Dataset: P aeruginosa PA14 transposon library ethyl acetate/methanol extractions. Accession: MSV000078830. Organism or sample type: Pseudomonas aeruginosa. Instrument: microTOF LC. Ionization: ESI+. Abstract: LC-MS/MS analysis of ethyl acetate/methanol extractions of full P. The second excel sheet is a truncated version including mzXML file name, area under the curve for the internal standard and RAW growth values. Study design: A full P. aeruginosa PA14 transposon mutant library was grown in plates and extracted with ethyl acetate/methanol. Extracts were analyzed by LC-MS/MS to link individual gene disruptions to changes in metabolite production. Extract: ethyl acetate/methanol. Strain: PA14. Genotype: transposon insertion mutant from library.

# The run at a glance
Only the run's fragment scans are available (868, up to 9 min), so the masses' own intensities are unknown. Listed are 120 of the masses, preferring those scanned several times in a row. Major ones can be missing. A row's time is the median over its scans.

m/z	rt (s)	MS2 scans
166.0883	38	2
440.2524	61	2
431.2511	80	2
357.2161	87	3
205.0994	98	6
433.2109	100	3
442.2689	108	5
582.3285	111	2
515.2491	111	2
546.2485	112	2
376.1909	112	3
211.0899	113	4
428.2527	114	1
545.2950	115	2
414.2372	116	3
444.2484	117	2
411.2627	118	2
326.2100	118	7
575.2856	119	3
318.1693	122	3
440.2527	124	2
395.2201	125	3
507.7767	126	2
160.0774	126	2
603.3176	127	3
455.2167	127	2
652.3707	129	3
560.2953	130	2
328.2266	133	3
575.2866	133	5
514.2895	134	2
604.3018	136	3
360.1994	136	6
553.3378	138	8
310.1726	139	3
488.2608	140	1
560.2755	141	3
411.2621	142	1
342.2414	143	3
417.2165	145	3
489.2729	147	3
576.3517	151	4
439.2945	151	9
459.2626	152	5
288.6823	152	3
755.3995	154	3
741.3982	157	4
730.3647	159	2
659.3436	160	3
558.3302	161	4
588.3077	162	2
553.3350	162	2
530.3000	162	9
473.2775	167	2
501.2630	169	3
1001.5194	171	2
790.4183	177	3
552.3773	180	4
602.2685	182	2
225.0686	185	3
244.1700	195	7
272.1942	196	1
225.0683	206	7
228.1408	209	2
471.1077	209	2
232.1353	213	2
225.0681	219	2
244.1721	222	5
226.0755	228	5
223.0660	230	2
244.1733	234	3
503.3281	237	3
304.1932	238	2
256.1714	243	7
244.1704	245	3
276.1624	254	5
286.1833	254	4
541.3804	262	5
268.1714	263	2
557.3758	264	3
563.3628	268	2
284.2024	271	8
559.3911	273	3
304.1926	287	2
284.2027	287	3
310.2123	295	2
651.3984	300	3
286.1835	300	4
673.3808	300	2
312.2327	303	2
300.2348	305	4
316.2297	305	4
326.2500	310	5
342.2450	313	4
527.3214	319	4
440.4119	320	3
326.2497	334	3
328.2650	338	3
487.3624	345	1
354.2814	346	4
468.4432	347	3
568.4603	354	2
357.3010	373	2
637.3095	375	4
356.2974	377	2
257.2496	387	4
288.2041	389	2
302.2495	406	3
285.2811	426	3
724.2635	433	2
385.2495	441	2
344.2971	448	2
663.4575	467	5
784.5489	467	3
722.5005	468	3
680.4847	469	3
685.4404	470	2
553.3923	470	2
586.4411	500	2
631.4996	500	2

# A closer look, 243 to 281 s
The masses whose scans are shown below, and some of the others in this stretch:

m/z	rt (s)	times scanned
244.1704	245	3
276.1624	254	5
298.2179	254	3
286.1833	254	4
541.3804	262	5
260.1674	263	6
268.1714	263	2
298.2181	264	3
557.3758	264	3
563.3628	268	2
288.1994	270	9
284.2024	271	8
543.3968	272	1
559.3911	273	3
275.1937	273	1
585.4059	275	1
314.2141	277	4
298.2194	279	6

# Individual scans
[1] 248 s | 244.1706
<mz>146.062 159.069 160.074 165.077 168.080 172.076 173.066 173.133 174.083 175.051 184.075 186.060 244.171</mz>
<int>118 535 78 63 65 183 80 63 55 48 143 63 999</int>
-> Likely HHQ, CCCCCCCc1cc(=O)c2ccccc2[nH]1 (C16H21NO, [M+H]+). Confidence 0.89. Likely class: Quinolines and derivatives.
Possible structures for C16H21NO [M+H]+ (probability): HHQ, CCCCCCCc1cc(=O)c2ccccc2[nH]1 (89%); other (11%)
Assigned peaks: m/z 146.062 C9H8NO+ (piece *c1cc(=O)c2ccccc2[nH]1); m/z 172.076 C11H10NO+ (piece *CCc1cc(=O)c2ccccc2[nH]1); m/z 173.133 C13H17+ (C3H5NO lost); m/z 244.171 precursor

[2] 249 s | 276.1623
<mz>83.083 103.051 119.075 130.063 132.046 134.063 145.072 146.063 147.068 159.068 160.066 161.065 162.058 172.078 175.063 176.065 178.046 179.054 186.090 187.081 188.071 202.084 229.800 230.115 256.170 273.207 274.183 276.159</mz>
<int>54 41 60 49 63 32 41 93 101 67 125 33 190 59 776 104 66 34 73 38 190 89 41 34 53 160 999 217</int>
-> C16H22NO3+; most likely C16H21NO3 as [M+H]+. No structure assigned.

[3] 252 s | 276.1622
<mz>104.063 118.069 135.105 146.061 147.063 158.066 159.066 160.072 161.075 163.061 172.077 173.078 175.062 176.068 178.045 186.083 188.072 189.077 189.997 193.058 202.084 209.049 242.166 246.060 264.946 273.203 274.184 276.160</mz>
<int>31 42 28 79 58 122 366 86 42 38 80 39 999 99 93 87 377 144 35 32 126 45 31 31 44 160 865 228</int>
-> C16H22NO3+; most likely C16H21NO3 as [M+H]+. No structure assigned.

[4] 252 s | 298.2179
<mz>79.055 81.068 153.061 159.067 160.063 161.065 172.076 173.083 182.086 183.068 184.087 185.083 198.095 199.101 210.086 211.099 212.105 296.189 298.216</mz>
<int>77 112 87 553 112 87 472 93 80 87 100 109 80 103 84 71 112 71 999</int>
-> C20H28NO+; most likely C20H27NO as [M+H]+. No structure assigned. Confidence 0.79. Likely class: Quinolines and derivatives.
Possible structures for C20H27NO [M+H]+ (probability): 2-[(Z)-undec-4-enyl]-1H-quinolin-4-one, CCCCCCC=CCCCc1cc(=O)c2ccccc2[nH]1 (13%); 2-undec-3-enyl-1H-quinolin-4-one, CCCCCCCC=CCCc1cc(=O)c2ccccc2[nH]1 (5%); other (82%)
Assigned peaks: m/z 79.055 C6H7+; m/z 81.068 C6H9+; m/z 172.076 C11H10NO+; m/z 212.105 C14H14NO+ (C6H14 lost); m/z 298.216 precursor

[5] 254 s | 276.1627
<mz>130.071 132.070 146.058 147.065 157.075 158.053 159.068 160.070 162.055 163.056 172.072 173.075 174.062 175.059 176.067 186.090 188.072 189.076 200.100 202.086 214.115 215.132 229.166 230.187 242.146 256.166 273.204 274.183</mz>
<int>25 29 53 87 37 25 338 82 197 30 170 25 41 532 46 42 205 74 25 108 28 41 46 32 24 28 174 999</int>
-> Tentative composition C16H22NO3+. This scan alone may not settle the call. Some main peaks are unassigned, so the spectrum may be mixed.

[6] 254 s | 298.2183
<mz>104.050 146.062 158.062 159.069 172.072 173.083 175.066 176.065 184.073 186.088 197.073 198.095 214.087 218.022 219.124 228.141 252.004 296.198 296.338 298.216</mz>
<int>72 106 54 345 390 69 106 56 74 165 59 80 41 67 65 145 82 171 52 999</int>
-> C20H28NO+; most likely C20H27NO as [M+H]+. No structure assigned.

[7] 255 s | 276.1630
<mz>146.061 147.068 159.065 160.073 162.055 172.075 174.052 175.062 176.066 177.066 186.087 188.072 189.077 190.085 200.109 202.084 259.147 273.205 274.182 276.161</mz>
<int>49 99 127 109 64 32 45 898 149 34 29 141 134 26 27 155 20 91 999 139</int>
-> Tentative composition C16H22NO3+. This scan alone may not settle the call.

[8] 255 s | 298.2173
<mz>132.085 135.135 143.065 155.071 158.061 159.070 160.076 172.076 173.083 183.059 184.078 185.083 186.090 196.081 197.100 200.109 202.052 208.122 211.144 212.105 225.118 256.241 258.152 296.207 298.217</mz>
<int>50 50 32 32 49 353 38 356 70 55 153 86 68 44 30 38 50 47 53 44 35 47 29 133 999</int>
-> Tentatively CCCCCCCCC=CCc1cc(=O)c2ccccc2[nH]1 or a related isomer (C20H27NO, [M+H]+). Confidence 0.63.
Possible structures for C20H27NO [M+H]+ (probability): CCCCCCCCC=CCc1cc(=O)c2ccccc2[nH]1 (49%); 2-[(E)-dec-1-enyl]-1-methylquinolin-4-one, CCCCCCCCC=Cc1cc(=O)c2ccccc2n1C (6%); 2-octyl-1-prop-1-enylquinolin-4-one, CC=Cn1c(CCCCCCCC)cc(=O)c2ccccc21 (4%); other (41%)
Assigned peaks: m/z 158.061 C10H8NO+; m/z 172.076 C11H10NO+; m/z 184.078 C12H10NO+; m/z 186.090 C12H12NO+; m/z 200.109 C13H14NO+ (C7H14 lost); m/z 212.105 C14H14NO+ (C6H14 lost); m/z 298.217 precursor

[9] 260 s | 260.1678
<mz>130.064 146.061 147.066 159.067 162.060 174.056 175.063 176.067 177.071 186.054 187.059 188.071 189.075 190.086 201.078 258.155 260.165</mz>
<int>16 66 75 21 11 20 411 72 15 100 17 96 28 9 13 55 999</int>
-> C16H22NO2+; most likely C16H21NO2 as [M+H]+. No structure assigned. Confidence 0.78.
Possible structures for C16H21NO2 [M+H]+ (probability): 2-heptyl-3-hydroxy-4(1H)-Quinolone, CCCCCCCc1nc2ccccc2c(O)c1O (39%); other (61%)
Assigned peaks: m/z 146.061 C9H8NO+; m/z 174.056 C10H8NO2+ (C6H14 lost); m/z 188.071 C11H10NO2+ (C5H12 lost); m/z 260.165 precursor

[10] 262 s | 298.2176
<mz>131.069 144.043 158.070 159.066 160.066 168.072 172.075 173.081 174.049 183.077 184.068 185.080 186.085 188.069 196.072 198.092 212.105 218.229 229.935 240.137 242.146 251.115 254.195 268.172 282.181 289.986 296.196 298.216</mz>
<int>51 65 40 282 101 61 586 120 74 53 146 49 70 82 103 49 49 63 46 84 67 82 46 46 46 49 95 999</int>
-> C20H28NO+; most likely C20H27NO as [M+H]+. No structure assigned.

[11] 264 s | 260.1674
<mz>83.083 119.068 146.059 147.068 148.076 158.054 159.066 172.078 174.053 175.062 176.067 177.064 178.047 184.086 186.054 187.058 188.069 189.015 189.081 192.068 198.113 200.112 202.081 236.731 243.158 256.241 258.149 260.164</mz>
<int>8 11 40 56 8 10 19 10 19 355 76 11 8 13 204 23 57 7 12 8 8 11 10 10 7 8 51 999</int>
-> C16H22NO2+; most likely C16H21NO2 as [M+H]+. No structure assigned. Confidence 0.76.
Possible structures for C16H21NO2 [M+H]+ (probability): 2-heptyl-3-hydroxy-4(1H)-Quinolone, CCCCCCCc1nc2ccccc2c(O)c1O (38%); other (62%)
Assigned peaks: m/z 146.059 C9H8NO+; m/z 188.069 C11H10NO2+ (C5H12 lost); m/z 260.164 precursor

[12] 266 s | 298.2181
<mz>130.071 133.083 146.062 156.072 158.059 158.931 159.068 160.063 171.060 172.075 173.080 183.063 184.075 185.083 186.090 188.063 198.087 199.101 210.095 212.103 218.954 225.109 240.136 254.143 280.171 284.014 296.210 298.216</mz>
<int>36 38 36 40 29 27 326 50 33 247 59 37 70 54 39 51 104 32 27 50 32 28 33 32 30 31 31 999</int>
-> Tentatively CCCCCCCCC=CCc1cc(=O)c2ccccc2[nH]1 or a related isomer (C20H27NO, [M+H]+). Confidence 0.58. Likely class: Quinolines and derivatives.
Assigned peaks: m/z 146.062 C9H8NO+; m/z 158.059 C10H8NO+; m/z 172.075 C11H10NO+; m/z 184.075 C12H10NO+; m/z 186.090 C12H12NO+; m/z 240.136 C16H18NO+ (C4H10 lost)

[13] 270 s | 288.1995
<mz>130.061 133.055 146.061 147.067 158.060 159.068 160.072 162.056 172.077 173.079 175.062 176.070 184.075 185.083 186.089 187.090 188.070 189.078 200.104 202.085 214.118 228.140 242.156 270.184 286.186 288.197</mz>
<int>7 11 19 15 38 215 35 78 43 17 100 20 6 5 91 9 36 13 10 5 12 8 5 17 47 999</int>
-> Ion formula C18H26NO2+; adduct and structure open. Confidence 0.97. Likely class: Quinolines and derivatives. This scan alone may not settle the call.
Assigned peaks: m/z 146.061 C9H8NO+; m/z 158.060 C10H8NO+; m/z 162.056 C9H8NO2+; m/z 172.077 C11H10NO+; m/z 176.070 C10H10NO2+; m/z 188.070 C11H10NO2+; m/z 270.184 C18H24NO+ (H2O lost); m/z 288.197 precursor

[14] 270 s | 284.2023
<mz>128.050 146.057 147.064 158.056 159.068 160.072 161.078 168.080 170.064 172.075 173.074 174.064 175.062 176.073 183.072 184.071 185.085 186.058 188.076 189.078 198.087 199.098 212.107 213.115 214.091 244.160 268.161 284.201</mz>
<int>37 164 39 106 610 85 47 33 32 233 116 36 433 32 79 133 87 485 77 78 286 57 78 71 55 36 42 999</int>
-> Tentative composition C19H26NO+. This scan alone may not settle the call.

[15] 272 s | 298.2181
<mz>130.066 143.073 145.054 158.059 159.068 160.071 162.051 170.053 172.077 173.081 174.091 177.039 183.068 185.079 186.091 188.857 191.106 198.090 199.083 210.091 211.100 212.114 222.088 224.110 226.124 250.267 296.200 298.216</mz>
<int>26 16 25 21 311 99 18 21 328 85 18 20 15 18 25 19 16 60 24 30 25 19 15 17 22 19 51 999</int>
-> Tentative composition C20H28NO+. This scan alone may not settle the call. Confidence 0.65.
Assigned peaks: m/z 130.066 C9H8N+; m/z 158.059 C10H8NO+; m/z 172.077 C11H10NO+; m/z 174.091 C11H12NO+; m/z 186.091 C12H12NO+; m/z 198.090 C13H12NO+; m/z 226.124 C15H16NO+ (C5H12 lost); m/z 298.216 precursor

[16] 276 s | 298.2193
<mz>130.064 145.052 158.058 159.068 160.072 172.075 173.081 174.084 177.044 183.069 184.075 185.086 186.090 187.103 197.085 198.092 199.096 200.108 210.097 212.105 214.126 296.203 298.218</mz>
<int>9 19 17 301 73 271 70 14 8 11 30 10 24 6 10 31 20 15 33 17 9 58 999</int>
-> Tentatively CCCCCCCCC=CCc1cc(=O)c2ccccc2[nH]1 or a related isomer (C20H27NO, [M+H]+). Confidence 0.52. Likely class: Quinolines and derivatives.
Assigned peaks: m/z 158.058 C10H8NO+; m/z 172.075 C11H10NO+; m/z 184.075 C12H10NO+; m/z 186.090 C12H12NO+; m/z 198.092 C13H12NO+; m/z 200.108 C13H14NO+ (C7H14 lost); m/z 212.105 C14H14NO+ (C6H14 lost); m/z 298.218 precursor

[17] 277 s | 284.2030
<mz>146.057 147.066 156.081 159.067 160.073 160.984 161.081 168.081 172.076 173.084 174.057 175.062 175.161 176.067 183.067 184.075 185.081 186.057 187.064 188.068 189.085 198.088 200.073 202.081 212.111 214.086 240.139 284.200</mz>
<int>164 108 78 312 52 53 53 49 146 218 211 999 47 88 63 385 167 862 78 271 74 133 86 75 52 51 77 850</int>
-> Reads as calcium adduct ion (CaC13H30N3O+). Confidence 0.91.

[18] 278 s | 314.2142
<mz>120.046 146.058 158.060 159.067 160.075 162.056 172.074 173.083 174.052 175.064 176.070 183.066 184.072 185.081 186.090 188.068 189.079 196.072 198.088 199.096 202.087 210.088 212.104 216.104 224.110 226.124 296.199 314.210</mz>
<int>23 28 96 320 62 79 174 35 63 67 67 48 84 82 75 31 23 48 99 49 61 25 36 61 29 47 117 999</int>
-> C20H28NO2+; most likely C20H27NO2 as [M+H]+. No structure assigned. This scan alone may not settle the call. Confidence 0.70.
Possible structures for C20H27NO2 [M+H]+ (probability): 1-hydroxy-2-[(Z)-undec-4-enyl]quinolin-4-one, CCCCCCC=CCCCc1cc(=O)c2ccccc2n1O (15%); 2-((Z)-undec-4'-enyl)-4-hydroxyquinoline N-oxide, CCCCCCC=CCCCc1cc(O)c2ccccc2[n+]1[O-] (7%); 1-methoxy-3-methyl-2-[(E)-non-2-enyl]quinolin-4-one, CCCCCCC=CCc1c(C)c(=O)c2ccccc2n1OC (6%); other (72%)
Assigned peaks: m/z 120.046 C7H6NO+; m/z 158.060 C10H8NO+; m/z 160.075 C10H10NO+; m/z 162.056 C9H8NO2+; m/z 172.074 C11H10NO+; m/z 176.070 C10H10NO2+; m/z 186.090 C12H12NO+; m/z 202.087 C12H12NO2+; m/z 216.104 C13H14NO2+ (C7H14 lost); m/z 226.124 C15H16NO+ (C5H12O lost); m/z 296.199 C20H26NO+ (H2O lost)

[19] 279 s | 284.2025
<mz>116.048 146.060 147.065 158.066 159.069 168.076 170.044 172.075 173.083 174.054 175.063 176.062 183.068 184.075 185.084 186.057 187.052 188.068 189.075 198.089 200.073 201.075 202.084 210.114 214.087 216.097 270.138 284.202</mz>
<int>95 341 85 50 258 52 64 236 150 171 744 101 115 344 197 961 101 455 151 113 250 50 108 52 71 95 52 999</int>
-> Reads as calcium adduct ion (CaC13H30N3O+). Confidence 0.91.

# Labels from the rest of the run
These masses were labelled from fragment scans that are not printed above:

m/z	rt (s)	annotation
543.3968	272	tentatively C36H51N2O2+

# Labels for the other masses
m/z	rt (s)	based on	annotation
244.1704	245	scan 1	likely HHQ, C16H21NO [M+H]+
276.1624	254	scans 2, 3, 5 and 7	probably C16H21NO3 [M+H]+
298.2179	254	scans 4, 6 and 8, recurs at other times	tentatively CCCCCCCCC=CCc1cc(=O)c2ccccc2[nH]1 or an isomer, C20H27NO [M+H]+ (perhaps background, or a peak's tail)
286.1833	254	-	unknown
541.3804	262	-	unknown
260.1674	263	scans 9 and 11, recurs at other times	probably C16H21NO2 [M+H]+ (perhaps background, or a peak's tail)
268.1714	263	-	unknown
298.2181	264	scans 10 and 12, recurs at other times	tentatively CCCCCCCCC=CCc1cc(=O)c2ccccc2[nH]1 or an isomer, C20H27NO [M+H]+ (perhaps background, or a peak's tail)
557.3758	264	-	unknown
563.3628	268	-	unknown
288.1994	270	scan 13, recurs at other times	probably C18H26NO2+ (perhaps background, or a peak's tail)
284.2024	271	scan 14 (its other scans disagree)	tentatively C19H26NO+
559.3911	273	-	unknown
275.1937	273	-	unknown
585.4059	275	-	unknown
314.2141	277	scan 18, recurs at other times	probably C20H27NO2 [M+H]+ (perhaps background, or a peak's tail)
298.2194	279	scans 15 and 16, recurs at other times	tentatively CCCCCCCCC=CCc1cc(=O)c2ccccc2[nH]1 or an isomer, C20H27NO [M+H]+ (perhaps background, or a peak's tail)